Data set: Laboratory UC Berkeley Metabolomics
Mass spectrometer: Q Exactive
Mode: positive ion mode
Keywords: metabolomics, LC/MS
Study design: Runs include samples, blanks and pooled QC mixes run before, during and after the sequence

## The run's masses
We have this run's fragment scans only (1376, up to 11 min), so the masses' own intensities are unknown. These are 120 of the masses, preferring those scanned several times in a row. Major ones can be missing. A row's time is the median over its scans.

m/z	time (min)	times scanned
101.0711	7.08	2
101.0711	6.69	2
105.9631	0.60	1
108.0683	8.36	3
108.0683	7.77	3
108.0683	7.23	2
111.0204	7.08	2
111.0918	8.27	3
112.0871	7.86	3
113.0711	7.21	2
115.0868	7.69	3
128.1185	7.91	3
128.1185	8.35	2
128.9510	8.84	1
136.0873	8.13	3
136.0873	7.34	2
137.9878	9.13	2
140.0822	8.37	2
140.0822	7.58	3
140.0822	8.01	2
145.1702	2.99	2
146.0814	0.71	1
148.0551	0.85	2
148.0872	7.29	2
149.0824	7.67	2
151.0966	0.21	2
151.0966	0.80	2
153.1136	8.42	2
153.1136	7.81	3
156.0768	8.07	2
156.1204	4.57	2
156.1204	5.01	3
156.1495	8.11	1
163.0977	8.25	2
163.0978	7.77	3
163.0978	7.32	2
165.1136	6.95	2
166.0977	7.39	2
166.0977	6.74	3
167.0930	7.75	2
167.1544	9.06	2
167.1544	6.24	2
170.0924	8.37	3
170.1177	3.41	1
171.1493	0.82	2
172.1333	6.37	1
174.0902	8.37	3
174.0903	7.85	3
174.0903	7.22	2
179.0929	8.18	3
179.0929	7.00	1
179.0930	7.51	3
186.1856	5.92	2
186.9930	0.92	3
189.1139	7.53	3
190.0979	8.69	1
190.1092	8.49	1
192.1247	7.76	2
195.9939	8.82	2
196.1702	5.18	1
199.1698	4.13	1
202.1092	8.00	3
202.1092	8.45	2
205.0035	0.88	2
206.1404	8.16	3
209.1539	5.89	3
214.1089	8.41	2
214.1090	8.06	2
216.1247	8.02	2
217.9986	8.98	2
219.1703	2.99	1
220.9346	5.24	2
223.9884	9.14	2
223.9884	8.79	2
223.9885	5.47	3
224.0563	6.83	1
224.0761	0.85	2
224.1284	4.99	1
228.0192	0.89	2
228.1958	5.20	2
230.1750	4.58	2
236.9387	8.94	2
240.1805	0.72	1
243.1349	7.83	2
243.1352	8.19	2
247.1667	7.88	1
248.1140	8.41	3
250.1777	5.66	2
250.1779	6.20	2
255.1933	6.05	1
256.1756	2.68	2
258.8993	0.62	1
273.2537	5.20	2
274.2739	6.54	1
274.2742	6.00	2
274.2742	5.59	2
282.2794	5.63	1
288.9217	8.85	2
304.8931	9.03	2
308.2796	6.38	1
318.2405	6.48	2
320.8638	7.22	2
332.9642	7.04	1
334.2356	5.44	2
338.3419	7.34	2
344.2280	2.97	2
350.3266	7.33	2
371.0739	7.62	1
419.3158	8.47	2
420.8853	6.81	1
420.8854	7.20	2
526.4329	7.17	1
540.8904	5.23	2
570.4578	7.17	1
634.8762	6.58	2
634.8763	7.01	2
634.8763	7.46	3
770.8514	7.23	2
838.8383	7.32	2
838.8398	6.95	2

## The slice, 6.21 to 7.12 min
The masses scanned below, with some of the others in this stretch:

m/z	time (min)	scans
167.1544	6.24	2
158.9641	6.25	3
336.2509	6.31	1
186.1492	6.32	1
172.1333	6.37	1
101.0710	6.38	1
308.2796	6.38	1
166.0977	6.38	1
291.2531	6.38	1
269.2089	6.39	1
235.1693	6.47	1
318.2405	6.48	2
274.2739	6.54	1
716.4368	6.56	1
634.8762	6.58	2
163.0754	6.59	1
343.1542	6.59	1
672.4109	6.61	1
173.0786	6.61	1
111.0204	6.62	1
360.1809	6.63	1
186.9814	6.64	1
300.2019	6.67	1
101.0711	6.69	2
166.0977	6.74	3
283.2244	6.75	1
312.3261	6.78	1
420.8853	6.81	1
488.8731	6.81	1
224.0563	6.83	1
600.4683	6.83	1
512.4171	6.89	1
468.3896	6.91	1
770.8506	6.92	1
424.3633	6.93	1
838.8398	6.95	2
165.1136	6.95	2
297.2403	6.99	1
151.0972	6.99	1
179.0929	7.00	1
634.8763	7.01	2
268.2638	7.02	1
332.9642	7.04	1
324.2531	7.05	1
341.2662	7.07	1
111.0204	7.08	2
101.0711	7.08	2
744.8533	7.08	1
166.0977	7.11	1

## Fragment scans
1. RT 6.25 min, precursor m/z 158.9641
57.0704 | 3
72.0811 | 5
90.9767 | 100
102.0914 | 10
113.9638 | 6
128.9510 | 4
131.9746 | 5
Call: Likely salt cluster ion.

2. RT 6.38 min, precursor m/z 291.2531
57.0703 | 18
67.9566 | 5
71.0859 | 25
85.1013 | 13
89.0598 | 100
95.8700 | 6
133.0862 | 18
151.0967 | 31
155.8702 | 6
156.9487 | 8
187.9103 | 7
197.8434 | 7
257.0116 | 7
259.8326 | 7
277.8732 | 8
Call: [M+H]+ of C16H34O4; a weak lead is 2-[2-(2-decoxyethoxy)ethoxy]ethanol, CCCCCCCCCCOCCOCCOCCO or something close to it. Class: Organooxygen compounds.
Peak assignments:
151.0967 C6H15O4+
85.1013 C6H13+
71.0859 C5H11+
57.0703 C4H9+
Possible structures for C16H34O4 [M+H]+ (probability):
2-[2-(2-decoxyethoxy)ethoxy]ethanol, CCCCCCCCCCOCCOCCOCCO, p=0.43
not listed, p=0.57

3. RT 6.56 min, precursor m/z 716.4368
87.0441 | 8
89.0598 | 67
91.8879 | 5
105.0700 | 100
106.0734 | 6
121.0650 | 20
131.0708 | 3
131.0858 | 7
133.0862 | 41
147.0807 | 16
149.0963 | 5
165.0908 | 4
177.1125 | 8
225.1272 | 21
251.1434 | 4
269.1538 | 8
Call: Best ion formula, uncertain: C40H62NO10+.
Peak assignments:
269.1538 C18H21O2+
225.1272 C16H17O+
149.0963 C10H13O+
147.0807 C10H11O+
131.0858 C10H11+
121.0650 C8H9O+
105.0700 C8H9+
87.0441 C4H7O2+

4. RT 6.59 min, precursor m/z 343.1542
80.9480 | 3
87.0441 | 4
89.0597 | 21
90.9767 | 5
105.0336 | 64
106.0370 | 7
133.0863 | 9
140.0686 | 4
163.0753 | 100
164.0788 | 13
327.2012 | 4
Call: [M+H]+ of C20H22O5; best candidate, uncertain: Di(propylene glycol) dibenzoate, CC(COCC(C)OC(=O)c1ccccc1)OC(=O)c1ccccc1. Class: Benzene and substituted derivatives.
Peak assignments:
163.0753 C10H11O2+
105.0336 C7H5O+
Possible structures for C20H22O5 [M+H]+ (probability):
Di(propylene glycol) dibenzoate, CC(COCC(C)OC(=O)c1ccccc1)OC(=O)c1ccccc1, p=0.59
2-(2-benzoyloxypropoxy)propyl benzoate, CC(COC(=O)c1ccccc1)OCC(C)OC(=O)c1ccccc1, p=0.11
3-(3-benzoyloxypropoxy)propyl benzoate, O=C(OCCCOCCCOC(=O)c1ccccc1)c1ccccc1, p=0.10
2-(1-benzoyloxypropan-2-yloxy)propyl benzoate, CC(COC(=O)c1ccccc1)OC(C)COC(=O)c1ccccc1, p=0.09
not listed, p=0.11

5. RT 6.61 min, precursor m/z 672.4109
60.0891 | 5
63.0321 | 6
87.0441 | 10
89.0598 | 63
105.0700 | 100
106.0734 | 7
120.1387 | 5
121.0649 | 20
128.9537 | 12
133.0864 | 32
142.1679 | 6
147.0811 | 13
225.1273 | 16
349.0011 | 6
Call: By mass alone: 133.0864 C6H13O3+, 105.0700 C8H9+, 89.0598 C4H9O2+, 87.0441 C4H7O2+.

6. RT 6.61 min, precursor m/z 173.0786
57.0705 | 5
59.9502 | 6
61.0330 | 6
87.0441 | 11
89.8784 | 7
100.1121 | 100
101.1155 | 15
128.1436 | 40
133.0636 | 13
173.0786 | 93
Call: Best ion formula, uncertain: C6H14NaO4+. This ion alone may not settle the call. Much of the strong signal is not assigned to this ion.

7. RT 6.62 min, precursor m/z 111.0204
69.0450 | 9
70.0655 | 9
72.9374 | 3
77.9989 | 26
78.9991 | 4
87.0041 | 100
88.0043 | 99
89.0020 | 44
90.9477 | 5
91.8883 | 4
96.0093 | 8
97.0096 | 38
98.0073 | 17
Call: No confident match or formula.

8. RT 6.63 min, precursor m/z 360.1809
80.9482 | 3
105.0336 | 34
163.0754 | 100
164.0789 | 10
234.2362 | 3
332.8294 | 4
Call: Appears at about the same time as scan 4, and the two masses fit one molecule, C20H22O5, as [M+H]+ there and [M+NH4]+ here. [M+NH4]+ of C20H22O5; best candidate, uncertain: Di(propylene glycol) dibenzoate, CC(COCC(C)OC(=O)c1ccccc1)OC(=O)c1ccccc1.
Peak assignments:
163.0754 C10H11O2+
105.0336 C7H5O+
Possible structures for C20H22O5 [M+NH4]+ (probability):
Di(propylene glycol) dibenzoate, CC(COCC(C)OC(=O)c1ccccc1)OC(=O)c1ccccc1, p=0.62
2-(2-benzoyloxypropoxy)propyl benzoate, CC(COC(=O)c1ccccc1)OCC(C)OC(=O)c1ccccc1, p=0.14
2-(1-benzoyloxypropan-2-yloxy)propyl benzoate, CC(COC(=O)c1ccccc1)OC(C)COC(=O)c1ccccc1, p=0.06
3-(3-benzoyloxypropoxy)propyl benzoate, O=C(OCCCOCCCOC(=O)c1ccccc1)c1ccccc1, p=0.04
not listed, p=0.14

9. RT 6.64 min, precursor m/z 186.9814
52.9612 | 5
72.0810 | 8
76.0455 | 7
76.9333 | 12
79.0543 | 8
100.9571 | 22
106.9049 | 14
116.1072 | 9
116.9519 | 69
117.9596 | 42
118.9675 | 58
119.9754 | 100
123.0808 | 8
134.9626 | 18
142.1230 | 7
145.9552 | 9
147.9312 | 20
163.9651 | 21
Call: Likely inorganic or metal-containing ion.

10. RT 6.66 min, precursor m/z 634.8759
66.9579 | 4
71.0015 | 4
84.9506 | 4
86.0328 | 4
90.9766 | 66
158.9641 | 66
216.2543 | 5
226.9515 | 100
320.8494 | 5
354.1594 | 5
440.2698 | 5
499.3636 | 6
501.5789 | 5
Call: Likely salt cluster ion.

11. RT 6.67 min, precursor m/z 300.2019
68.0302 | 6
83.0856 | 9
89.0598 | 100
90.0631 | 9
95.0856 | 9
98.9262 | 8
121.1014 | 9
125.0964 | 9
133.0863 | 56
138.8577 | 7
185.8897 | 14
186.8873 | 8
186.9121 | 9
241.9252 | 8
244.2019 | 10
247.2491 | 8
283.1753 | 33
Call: Likely Hexaethylene glycol, OCCOCCOCCOCCOCCOCCO (C12H26O7, [M+NH4]+).
Peak assignments:
283.1753 C12H27O7+ loss of NH3
133.0863 C6H13O3+ (piece *CCOCCOCCO)
125.0964 C8H13O+
121.1014 C9H13+
95.0856 C7H11+
89.0598 C4H9O2+ (piece *CCOCCO)
83.0856 C6H11+
Possible structures for C12H26O7 [M+NH4]+ (probability):
Hexaethylene glycol, OCCOCCOCCOCCOCCOCCO, p=0.76
not listed, p=0.24

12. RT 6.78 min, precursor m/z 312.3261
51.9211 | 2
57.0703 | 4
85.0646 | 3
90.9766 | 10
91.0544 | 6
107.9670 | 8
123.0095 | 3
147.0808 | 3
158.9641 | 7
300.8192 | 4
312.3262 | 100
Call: Best ion formula, uncertain: C20H42NO+. This scan alone may not settle the call.

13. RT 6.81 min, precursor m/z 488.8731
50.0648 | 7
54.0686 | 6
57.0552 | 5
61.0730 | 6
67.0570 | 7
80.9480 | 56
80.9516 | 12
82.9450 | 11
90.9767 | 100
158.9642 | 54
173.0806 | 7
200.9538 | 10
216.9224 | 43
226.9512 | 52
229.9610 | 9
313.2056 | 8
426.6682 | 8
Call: Likely inorganic or metal-containing ion.

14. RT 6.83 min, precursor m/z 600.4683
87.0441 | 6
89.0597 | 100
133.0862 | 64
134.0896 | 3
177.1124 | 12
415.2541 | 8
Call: [M+NH4]+ of C30H62O10; probably Polidocanol, CCCCCCCCCCCCOCCOCCOCCOCCOCCOCCOCCOCCOCCO or a near isomer.
Peak assignments:
415.2541 C18H39O10+
177.1124 C8H17O4+
133.0862 C6H13O3+
89.0597 C4H9O2+
87.0441 C4H7O2+

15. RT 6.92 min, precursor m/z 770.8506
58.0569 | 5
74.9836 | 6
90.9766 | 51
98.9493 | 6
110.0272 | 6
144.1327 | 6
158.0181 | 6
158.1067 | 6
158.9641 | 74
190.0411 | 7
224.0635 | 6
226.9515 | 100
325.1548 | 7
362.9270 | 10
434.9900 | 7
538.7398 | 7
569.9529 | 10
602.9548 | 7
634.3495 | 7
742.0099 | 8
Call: Likely salt cluster ion. This scan alone may not settle the call.

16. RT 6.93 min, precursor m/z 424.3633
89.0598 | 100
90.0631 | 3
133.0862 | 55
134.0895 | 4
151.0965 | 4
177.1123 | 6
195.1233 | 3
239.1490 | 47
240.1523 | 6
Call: [M+NH4]+ of C22H46O6; probably Laureth-5, CCCCCCCCCCCCOCCOCCOCCOCCOCCO or a near isomer. Class: Organooxygen compounds.
Peak assignments:
239.1490 C10H23O6+
Possible structures for C22H46O6 [M+NH4]+ (probability):
Laureth-5, CCCCCCCCCCCCOCCOCCOCCOCCOCCO, p=0.49
CCCCCCCCCCC(C)OCCOCCOCCOCCOCCO, p=0.17
CCCCCCCCCC(CC)OCCOCCOCCOCCOCCO, p=0.09
CCCCCCCC(CCCC)OCCOCCOCCOCCOCCO, p=0.04
not listed, p=0.21

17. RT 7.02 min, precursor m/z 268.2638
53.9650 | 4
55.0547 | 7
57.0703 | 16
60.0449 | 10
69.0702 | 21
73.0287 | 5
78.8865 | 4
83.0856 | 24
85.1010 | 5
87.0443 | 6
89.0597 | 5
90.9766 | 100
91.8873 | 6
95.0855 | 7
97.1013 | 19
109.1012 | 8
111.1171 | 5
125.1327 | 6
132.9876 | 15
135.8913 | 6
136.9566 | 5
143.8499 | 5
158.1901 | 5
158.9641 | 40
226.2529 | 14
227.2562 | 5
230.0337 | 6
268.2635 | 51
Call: Best ion formula, uncertain: C17H34NO+.

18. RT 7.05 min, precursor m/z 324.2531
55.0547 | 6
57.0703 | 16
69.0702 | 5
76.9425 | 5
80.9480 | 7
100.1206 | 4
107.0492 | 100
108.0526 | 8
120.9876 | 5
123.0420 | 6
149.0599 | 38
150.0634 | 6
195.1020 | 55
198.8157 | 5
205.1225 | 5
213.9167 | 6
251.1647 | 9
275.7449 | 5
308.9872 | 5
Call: [M+NH4]+ of C19H30O3; best candidate, uncertain: ethyl 3-(3,5-ditert-butyl-4-hydroxyphenyl)propanoate, CCOC(=O)CCc1cc(C(C)(C)C)c(O)c(C(C)(C)C)c1.
Peak assignments:
251.1647 C15H23O3+ loss of C4H11N
195.1020 C11H15O3+
149.0599 C9H9O2+
107.0492 C7H7O+
69.0702 C5H9+
57.0703 C4H9+
55.0547 C4H7+
Possible structures for C19H30O3 [M+NH4]+ (probability):
ethyl 3-(3,5-ditert-butyl-4-hydroxyphenyl)propanoate, CCOC(=O)CCc1cc(C(C)(C)C)c(O)c(C(C)(C)C)c1, p=0.64
ethyl 3-[3,5-di(butan-2-yl)-4-hydroxyphenyl]propanoate, CCOC(=O)CCc1cc(C(C)CC)c(O)c(C(C)CC)c1, p=0.08
not listed, p=0.28

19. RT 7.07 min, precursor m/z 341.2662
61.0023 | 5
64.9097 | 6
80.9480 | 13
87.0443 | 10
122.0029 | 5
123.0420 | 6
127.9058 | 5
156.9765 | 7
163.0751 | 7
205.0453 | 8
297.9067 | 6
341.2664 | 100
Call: Best ion formula, uncertain: C18H38NaO4+. This ion alone may not settle the call.

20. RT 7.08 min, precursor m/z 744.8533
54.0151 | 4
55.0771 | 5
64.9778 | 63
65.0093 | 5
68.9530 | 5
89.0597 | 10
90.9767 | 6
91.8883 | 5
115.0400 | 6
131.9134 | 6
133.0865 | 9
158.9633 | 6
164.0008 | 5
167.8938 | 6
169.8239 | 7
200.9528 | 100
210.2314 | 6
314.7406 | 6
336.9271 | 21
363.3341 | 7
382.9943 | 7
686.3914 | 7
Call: By mass alone: 133.0865 C6H13O3+, 115.0400 C5H7O3+, 89.0597 C4H9O2+.

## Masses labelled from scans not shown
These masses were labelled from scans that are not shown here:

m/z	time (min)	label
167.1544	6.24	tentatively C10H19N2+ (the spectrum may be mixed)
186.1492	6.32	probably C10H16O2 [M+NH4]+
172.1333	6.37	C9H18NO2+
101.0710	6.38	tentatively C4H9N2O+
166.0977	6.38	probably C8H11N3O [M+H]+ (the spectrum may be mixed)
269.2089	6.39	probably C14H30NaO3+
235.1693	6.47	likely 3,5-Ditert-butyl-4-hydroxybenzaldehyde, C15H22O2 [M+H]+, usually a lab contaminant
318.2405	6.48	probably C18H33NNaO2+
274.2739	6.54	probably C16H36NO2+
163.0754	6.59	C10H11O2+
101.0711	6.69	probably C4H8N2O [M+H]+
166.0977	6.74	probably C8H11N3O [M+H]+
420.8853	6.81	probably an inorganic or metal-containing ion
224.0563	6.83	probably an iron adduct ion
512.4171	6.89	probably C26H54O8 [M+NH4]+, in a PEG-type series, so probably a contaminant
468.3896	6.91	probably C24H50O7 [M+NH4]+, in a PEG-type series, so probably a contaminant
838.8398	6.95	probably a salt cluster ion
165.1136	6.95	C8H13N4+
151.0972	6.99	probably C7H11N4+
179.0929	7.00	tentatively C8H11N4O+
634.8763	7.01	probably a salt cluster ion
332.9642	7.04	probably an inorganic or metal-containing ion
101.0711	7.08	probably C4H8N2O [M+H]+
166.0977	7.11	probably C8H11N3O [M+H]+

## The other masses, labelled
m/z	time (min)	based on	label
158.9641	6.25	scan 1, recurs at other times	probably a salt cluster ion (perhaps background, or a peak's tail)
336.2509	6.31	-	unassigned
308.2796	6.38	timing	probably [M+NH4]+ of the molecule that gives 291.2531 (tentatively 2-[2-(2-decoxyethoxy)ethoxy]ethanol or an isomer), usually a lab contaminant
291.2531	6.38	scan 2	tentatively 2-[2-(2-decoxyethoxy)ethoxy]ethanol or an isomer, C16H34O4 [M+H]+, usually a lab contaminant
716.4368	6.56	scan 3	tentatively C40H62NO10+
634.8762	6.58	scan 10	probably a salt cluster ion
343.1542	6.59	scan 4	tentatively Di(propylene glycol) dibenzoate, C20H22O5 [M+H]+, usually a lab contaminant
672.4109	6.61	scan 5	unassigned
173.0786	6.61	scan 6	tentatively C6H14NaO4+ (the spectrum may be mixed)
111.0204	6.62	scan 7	unassigned
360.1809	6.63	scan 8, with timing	probably [M+NH4]+ of the molecule that gives 343.1542 (tentatively Di(propylene glycol) dibenzoate), usually a lab contaminant
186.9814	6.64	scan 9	probably an inorganic or metal-containing ion
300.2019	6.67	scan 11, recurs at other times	likely Hexaethylene glycol, C12H26O7 [M+NH4]+, usually a lab contaminant (perhaps background, or a peak's tail)
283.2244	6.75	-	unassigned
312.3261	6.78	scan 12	tentatively C20H42NO+
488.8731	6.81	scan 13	probably an inorganic or metal-containing ion
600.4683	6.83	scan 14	likely Polidocanol or an isomer, C30H62O10 [M+NH4]+, usually a lab contaminant
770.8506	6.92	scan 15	probably a salt cluster ion
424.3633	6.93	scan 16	likely Laureth-5 or an isomer, C22H46O6 [M+NH4]+, usually a lab contaminant
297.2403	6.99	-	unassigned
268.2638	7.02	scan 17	tentatively C17H34NO+
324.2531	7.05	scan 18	tentatively ethyl 3-(3,5-ditert-butyl-4-hydroxyphenyl)propanoate, C19H30O3 [M+NH4]+, usually a lab contaminant
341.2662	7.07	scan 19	tentatively C18H38NaO4+
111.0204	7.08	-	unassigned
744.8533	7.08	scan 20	unassigned

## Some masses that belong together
- At 6.38 min, 2 masses probably come from one molecule, tentatively 2-[2-(2-decoxyethoxy)ethoxy]ethanol or an isomer (C16H34O4), usually a lab contaminant: 291.2531 [M+H]+ and 308.2796 [M+NH4]+.
- At 6.59 min, 2 masses probably come from one molecule, tentatively Di(propylene glycol) dibenzoate (C20H22O5), usually a lab contaminant: 343.1542 [M+H]+ and 360.1809 [M+NH4]+.